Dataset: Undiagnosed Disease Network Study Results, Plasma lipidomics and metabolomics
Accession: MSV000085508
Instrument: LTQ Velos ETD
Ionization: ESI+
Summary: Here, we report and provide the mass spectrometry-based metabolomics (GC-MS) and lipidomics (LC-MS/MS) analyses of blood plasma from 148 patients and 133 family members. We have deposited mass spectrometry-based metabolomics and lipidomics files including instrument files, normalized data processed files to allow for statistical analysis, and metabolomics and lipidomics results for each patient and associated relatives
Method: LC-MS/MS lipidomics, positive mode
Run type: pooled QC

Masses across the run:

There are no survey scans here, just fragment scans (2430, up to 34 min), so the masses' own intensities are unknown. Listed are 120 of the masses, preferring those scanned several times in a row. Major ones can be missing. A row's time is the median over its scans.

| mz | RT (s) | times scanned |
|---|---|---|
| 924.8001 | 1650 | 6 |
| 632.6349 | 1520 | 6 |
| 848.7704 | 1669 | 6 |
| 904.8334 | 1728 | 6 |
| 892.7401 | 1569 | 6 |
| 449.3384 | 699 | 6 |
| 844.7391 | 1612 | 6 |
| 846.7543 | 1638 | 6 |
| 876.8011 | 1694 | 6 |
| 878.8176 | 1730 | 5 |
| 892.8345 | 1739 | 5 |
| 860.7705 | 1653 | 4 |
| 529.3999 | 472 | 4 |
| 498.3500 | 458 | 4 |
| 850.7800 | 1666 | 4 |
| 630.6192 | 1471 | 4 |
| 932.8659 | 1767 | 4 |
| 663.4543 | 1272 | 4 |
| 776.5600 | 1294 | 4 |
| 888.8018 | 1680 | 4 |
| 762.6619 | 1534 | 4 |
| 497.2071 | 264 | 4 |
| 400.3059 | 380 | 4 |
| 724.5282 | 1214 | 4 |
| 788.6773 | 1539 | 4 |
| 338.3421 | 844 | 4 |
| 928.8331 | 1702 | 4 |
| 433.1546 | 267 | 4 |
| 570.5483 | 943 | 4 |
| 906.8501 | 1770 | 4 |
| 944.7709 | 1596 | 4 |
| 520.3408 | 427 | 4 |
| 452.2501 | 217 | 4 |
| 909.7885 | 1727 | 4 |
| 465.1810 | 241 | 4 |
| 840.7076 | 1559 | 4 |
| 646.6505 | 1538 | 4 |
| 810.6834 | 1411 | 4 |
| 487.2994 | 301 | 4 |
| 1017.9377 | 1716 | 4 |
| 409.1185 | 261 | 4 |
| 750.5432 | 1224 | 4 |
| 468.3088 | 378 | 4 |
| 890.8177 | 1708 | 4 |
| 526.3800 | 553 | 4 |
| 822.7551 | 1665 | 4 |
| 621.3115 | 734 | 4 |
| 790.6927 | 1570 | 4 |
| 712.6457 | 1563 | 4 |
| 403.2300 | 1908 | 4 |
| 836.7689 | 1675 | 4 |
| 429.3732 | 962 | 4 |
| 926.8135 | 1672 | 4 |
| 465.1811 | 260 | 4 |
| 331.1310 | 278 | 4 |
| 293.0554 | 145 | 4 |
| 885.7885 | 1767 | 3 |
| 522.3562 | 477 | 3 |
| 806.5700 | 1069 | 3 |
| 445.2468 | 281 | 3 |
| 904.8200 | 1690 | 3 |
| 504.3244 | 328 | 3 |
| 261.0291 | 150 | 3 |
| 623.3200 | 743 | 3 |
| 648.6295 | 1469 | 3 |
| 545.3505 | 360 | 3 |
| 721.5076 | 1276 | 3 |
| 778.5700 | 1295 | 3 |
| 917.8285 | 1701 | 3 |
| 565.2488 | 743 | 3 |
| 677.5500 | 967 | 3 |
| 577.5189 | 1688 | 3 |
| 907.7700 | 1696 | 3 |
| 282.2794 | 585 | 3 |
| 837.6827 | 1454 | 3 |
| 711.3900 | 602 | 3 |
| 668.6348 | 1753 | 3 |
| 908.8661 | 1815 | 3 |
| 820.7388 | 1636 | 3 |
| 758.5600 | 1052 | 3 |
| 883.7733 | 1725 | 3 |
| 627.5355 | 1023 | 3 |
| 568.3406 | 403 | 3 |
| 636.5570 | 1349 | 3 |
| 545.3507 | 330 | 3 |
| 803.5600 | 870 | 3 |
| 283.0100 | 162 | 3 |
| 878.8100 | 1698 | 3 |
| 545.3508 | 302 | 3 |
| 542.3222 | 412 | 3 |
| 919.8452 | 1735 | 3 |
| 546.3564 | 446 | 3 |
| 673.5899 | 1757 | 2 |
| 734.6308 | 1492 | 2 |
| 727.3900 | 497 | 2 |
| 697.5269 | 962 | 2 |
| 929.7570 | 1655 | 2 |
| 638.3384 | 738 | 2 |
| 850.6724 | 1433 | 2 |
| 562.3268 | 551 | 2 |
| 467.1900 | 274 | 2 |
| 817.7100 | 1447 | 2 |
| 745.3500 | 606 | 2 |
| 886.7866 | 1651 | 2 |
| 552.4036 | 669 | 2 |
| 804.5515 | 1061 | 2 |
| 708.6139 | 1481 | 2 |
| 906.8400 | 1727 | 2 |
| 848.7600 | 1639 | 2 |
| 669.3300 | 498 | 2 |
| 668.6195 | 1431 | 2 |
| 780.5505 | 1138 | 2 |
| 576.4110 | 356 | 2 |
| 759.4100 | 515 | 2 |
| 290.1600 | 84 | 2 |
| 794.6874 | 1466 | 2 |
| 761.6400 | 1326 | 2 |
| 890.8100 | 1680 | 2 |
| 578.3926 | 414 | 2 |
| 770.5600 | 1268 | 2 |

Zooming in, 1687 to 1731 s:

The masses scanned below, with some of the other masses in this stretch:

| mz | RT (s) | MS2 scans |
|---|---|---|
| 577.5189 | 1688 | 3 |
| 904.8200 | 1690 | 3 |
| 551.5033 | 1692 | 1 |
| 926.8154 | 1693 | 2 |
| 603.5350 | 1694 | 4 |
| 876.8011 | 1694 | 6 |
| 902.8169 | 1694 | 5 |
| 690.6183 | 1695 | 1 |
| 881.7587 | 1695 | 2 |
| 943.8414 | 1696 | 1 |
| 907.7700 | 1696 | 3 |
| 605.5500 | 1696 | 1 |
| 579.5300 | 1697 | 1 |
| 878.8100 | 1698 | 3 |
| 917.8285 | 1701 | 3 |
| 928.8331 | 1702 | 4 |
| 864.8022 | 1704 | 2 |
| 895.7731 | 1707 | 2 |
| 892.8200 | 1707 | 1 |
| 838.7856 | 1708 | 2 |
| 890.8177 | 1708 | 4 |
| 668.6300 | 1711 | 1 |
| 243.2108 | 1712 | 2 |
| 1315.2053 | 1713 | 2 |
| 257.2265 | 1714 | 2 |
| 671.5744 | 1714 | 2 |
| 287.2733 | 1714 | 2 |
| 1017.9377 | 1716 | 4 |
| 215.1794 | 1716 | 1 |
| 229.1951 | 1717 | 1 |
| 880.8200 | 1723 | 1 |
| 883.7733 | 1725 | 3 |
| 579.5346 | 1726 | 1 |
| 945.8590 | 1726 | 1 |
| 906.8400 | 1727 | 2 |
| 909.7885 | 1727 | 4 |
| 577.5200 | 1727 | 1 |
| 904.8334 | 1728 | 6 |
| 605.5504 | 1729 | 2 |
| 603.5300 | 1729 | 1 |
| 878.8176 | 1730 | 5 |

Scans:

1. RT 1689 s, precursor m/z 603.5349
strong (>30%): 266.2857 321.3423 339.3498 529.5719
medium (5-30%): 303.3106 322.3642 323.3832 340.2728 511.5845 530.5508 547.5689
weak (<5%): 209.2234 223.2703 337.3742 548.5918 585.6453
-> Ion formula C39H71O4+; adduct and structure open. This scan alone may not settle the call.

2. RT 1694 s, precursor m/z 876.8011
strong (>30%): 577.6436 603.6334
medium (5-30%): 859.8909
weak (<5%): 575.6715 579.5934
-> Tentative composition C55H106NO6+. This scan alone may not settle the call.

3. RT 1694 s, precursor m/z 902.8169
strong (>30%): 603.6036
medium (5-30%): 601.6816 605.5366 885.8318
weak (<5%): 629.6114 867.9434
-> Ion formula C57H108NO6+; adduct and structure open.

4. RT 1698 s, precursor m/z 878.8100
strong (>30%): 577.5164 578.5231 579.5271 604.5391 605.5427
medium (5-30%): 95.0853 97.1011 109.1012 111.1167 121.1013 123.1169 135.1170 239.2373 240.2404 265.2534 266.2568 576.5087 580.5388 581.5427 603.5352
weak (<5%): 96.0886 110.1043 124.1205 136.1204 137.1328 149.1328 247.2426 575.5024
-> Tentative composition C55H106NO6+. The selected precursor is its M+2 isotope peak.

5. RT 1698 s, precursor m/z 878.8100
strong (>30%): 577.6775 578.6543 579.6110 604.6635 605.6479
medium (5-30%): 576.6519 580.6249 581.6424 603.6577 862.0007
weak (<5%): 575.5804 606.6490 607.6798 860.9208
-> Tentative composition C55H106NO6+. The selected precursor is its M+2 isotope peak.

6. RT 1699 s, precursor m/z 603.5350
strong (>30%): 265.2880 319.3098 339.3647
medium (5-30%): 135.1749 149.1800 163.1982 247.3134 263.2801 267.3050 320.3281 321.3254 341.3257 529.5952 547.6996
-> Ion formula C39H71O4+; adduct and structure open. This scan alone may not settle the call.

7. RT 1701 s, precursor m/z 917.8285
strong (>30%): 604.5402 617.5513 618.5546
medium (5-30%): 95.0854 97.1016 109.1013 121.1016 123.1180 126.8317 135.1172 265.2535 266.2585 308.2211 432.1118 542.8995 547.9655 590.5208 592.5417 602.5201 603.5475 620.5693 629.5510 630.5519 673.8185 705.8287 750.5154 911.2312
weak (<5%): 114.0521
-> Tentative composition C57H109N2O6+. This ion alone may not settle the call. Estimated probability 0.74.
Fragment ions:
95.0854 C7H11+
97.1016 C7H13+
109.1013 C8H13+
121.1016 C9H13+
123.1180 C9H15+
135.1172 C10H15+
265.2535 C18H33O+
308.2211 C18H30NO3+
603.5475 C38H71N2O3+
617.5513 C40H73O4+
629.5510 C41H73O4+

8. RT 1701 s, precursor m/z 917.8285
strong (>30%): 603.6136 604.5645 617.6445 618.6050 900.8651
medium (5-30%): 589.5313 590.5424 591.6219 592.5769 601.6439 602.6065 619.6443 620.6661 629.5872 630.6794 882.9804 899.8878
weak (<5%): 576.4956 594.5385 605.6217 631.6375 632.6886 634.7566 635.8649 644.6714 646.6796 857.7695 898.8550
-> Tentative composition C57H109N2O6+. This ion alone may not settle the call.

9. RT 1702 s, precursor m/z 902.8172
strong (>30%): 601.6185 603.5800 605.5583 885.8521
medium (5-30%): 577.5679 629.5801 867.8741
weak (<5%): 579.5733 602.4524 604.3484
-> Tentative composition C57H108NO6+.

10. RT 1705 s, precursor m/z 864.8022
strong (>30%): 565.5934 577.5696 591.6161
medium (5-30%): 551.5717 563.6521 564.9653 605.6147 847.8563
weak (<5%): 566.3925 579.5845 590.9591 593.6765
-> Tentative composition C54H106NO6+.

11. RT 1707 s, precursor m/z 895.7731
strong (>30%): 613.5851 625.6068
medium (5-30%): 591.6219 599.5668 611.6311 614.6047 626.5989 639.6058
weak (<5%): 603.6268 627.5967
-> Ion formula C56H104NaO6+; adduct and structure open. This scan alone may not settle the call.

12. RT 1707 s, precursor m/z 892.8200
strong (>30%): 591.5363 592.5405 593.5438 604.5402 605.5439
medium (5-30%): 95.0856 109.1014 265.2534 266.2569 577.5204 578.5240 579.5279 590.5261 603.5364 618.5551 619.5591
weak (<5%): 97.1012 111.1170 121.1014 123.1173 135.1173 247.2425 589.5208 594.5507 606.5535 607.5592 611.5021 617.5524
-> Ion formula C56H108NO6+; adduct and structure open. The selected precursor is its M+2 isotope peak.

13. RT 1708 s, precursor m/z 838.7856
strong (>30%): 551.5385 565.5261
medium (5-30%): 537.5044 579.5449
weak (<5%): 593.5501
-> Ion formula C52H104NO6+; adduct and structure open.

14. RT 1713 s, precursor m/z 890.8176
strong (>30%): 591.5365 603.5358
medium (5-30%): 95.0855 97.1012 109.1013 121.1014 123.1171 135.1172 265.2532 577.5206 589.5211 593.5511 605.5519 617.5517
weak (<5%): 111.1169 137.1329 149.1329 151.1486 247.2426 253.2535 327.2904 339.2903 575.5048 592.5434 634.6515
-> [M+NH4]+ of TG 53:2, C56H104O6 (rule-based lipid annotation).
Fragment ions:
95.0855 C7H11+
97.1012 C7H13+
109.1013 C8H13+
111.1169 C8H15+
121.1014 C9H13+
123.1171 C9H15+
135.1172 C10H15+
247.2426 C18H31+
253.2535 C17H33O+
265.2532 C18H33O+
577.5206 C37H69O4+
589.5211 C38H69O4+
591.5365 C38H71O4+
593.5511 C38H73O4+
603.5358 C39H71O4+
605.5519 C39H73O4+
617.5517 C40H73O4+

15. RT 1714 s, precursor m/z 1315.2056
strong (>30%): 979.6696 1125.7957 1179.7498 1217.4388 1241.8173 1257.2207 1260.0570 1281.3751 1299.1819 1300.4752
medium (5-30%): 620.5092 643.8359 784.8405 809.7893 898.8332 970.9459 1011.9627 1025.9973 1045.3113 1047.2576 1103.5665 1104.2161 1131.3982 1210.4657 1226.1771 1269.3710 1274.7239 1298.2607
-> Tentative composition C90H156NO4+. This ion alone may not settle the call. Much of the strong signal is not assigned to this ion.

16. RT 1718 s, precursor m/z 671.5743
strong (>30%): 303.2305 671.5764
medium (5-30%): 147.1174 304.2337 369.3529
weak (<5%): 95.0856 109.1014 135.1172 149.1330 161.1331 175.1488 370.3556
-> Tentatively the lipid CE 18:2 (C45H76O2, [M+Na]+). Estimated probability 0.57.
Fragment ions:
147.1174 C11H15+
161.1331 C12H17+
303.2305 C18H32NaO2+
369.3529 C27H45+
671.5764 C45H76NaO2+ (precursor)

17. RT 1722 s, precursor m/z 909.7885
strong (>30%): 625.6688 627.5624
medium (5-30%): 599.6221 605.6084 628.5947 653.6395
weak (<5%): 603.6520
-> Ion formula C57H106NaO6+; adduct and structure open. This scan alone may not settle the call.

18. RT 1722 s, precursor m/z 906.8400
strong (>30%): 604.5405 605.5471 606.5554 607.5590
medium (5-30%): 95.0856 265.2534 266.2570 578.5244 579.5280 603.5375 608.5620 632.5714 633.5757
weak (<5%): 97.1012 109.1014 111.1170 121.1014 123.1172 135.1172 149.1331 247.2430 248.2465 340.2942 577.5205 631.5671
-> Tentative composition C57H110NO6+. The selected precursor is its M+2 isotope peak.

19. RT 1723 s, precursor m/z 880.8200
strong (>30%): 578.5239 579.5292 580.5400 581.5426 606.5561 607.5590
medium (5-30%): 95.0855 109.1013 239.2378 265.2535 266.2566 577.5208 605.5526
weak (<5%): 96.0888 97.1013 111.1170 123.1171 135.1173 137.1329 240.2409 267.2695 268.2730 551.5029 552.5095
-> Tentative composition C55H108NO6+. The selected precursor is its M+2 isotope peak.

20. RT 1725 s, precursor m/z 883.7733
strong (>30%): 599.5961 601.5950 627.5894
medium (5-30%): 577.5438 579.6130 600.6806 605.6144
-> Ion formula C55H104NaO6+; adduct and structure open. This scan alone may not settle the call. Estimated probability 0.97.
Fragment ions:
599.5961 C38H79O4+
601.5950 C41H77O2+

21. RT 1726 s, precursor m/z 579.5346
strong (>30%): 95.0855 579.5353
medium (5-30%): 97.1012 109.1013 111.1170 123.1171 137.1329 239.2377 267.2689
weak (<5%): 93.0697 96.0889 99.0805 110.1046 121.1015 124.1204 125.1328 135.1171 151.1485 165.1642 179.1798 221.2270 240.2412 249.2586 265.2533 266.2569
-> Tentative composition C37H71O4+.
Fragment ions:
95.0855 C7H11+
97.1012 C7H13+
109.1013 C8H13+
111.1170 C8H15+
123.1171 C9H15+
125.1328 C9H17+
137.1329 C10H17+
151.1485 C11H19+
165.1642 C12H21+
221.2270 C16H29+
239.2377 C16H31O+
249.2586 C18H33+
267.2689 C18H35O+
579.5353 C37H71O4+ (precursor)

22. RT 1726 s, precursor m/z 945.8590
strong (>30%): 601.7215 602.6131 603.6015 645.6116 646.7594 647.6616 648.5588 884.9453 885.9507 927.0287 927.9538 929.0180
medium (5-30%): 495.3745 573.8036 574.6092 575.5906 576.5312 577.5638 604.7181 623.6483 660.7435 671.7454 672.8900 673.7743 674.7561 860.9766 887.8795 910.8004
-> Ion formula C59H113N2O6+; adduct and structure open. This ion alone may not settle the call.

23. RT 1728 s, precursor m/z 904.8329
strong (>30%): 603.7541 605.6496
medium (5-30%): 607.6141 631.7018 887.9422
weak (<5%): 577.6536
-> Tentative composition C57H110NO6+. Estimated probability 0.84. Class: Glycerolipids. This scan alone may not settle the call.

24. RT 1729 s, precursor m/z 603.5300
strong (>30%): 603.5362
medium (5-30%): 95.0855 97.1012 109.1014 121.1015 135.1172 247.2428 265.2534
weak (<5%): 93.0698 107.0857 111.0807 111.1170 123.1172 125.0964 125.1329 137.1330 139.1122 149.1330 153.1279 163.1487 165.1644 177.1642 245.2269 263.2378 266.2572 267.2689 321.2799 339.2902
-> Low-mass fragments fit 165.1644 C12H21+, 163.1487 C12H19+, 153.1279 C10H17O+, 149.1330 C11H17+, 139.1122 C9H15O+, 137.1330 C10H17+, 135.1172 C10H15+, 123.1172 C9H15+, 121.1015 C9H13+, 111.1170 C8H15+, 109.1014 C8H13+, 107.0857 C8H11+, 97.1012 C7H13+, 95.0855 C7H11+, 93.0698 C7H9+. No confident formula. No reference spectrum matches.

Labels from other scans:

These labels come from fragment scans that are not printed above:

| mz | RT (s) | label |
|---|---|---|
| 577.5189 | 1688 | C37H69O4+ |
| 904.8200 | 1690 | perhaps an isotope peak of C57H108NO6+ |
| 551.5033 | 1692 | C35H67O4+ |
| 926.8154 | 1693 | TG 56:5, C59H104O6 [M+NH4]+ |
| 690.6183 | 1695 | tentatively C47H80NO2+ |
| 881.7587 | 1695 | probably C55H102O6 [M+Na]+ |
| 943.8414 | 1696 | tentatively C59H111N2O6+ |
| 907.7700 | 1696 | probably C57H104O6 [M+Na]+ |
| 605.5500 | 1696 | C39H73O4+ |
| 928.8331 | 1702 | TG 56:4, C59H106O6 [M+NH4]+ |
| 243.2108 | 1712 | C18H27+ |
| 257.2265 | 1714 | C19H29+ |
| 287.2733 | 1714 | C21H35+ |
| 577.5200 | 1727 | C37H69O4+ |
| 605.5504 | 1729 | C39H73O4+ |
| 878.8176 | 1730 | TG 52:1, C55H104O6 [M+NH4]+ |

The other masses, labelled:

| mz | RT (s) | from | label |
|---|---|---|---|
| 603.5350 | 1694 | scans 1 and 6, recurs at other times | probably C39H71O4+ (perhaps background, or a peak's tail) |
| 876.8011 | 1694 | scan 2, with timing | probably [M+NH4]+ of the molecule that gives 881.7587 (C55H102O6) |
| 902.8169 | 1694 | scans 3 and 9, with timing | probably [M+NH4]+ of the molecule that gives 907.7700 (C57H104O6) |
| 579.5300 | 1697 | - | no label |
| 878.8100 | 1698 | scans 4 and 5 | perhaps an isotope peak of C55H106NO6+ |
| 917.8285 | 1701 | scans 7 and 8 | tentatively C57H109N2O6+ |
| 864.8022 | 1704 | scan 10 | tentatively C54H106NO6+ |
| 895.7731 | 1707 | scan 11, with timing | probably [M+Na]+ of the molecule that gives 890.8177 (TG 53:2) |
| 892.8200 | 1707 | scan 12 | perhaps an isotope peak of C56H108NO6+ |
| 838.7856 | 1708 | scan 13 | probably C52H104NO6+ |
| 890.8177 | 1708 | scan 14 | TG 53:2, C56H104O6 [M+NH4]+ |
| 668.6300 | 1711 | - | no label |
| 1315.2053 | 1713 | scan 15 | tentatively C90H156NO4+ (the spectrum may be mixed) |
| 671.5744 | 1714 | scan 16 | tentatively CE 18:2, C45H76O2 [M+Na]+ |
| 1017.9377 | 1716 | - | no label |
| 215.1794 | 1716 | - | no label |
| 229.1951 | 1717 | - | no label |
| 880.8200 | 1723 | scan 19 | perhaps an isotope peak of C55H108NO6+ |
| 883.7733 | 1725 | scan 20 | probably C55H104NaO6+ |
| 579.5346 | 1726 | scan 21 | tentatively C37H71O4+ |
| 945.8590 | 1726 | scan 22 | probably C59H113N2O6+ |
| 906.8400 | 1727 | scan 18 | perhaps an isotope peak of C57H110NO6+ |
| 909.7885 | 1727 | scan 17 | probably C57H106NaO6+ |
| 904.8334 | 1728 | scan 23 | tentatively C57H110NO6+ |
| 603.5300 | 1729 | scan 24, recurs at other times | no label (perhaps background, or a peak's tail) |

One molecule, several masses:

- At 1695 s, 2 masses probably come from one molecule, C55H102O6: 881.7587 [M+Na]+ and 876.8011 [M+NH4]+.
- At 1696 s, 2 masses probably come from one molecule, C57H104O6: 907.7700 [M+Na]+ and 902.8169 [M+NH4]+.
- At 1708 s, 2 masses probably come from one molecule, TG 53:2 (C56H104O6): 890.8177 [M+NH4]+ and 895.7731 [M+Na]+.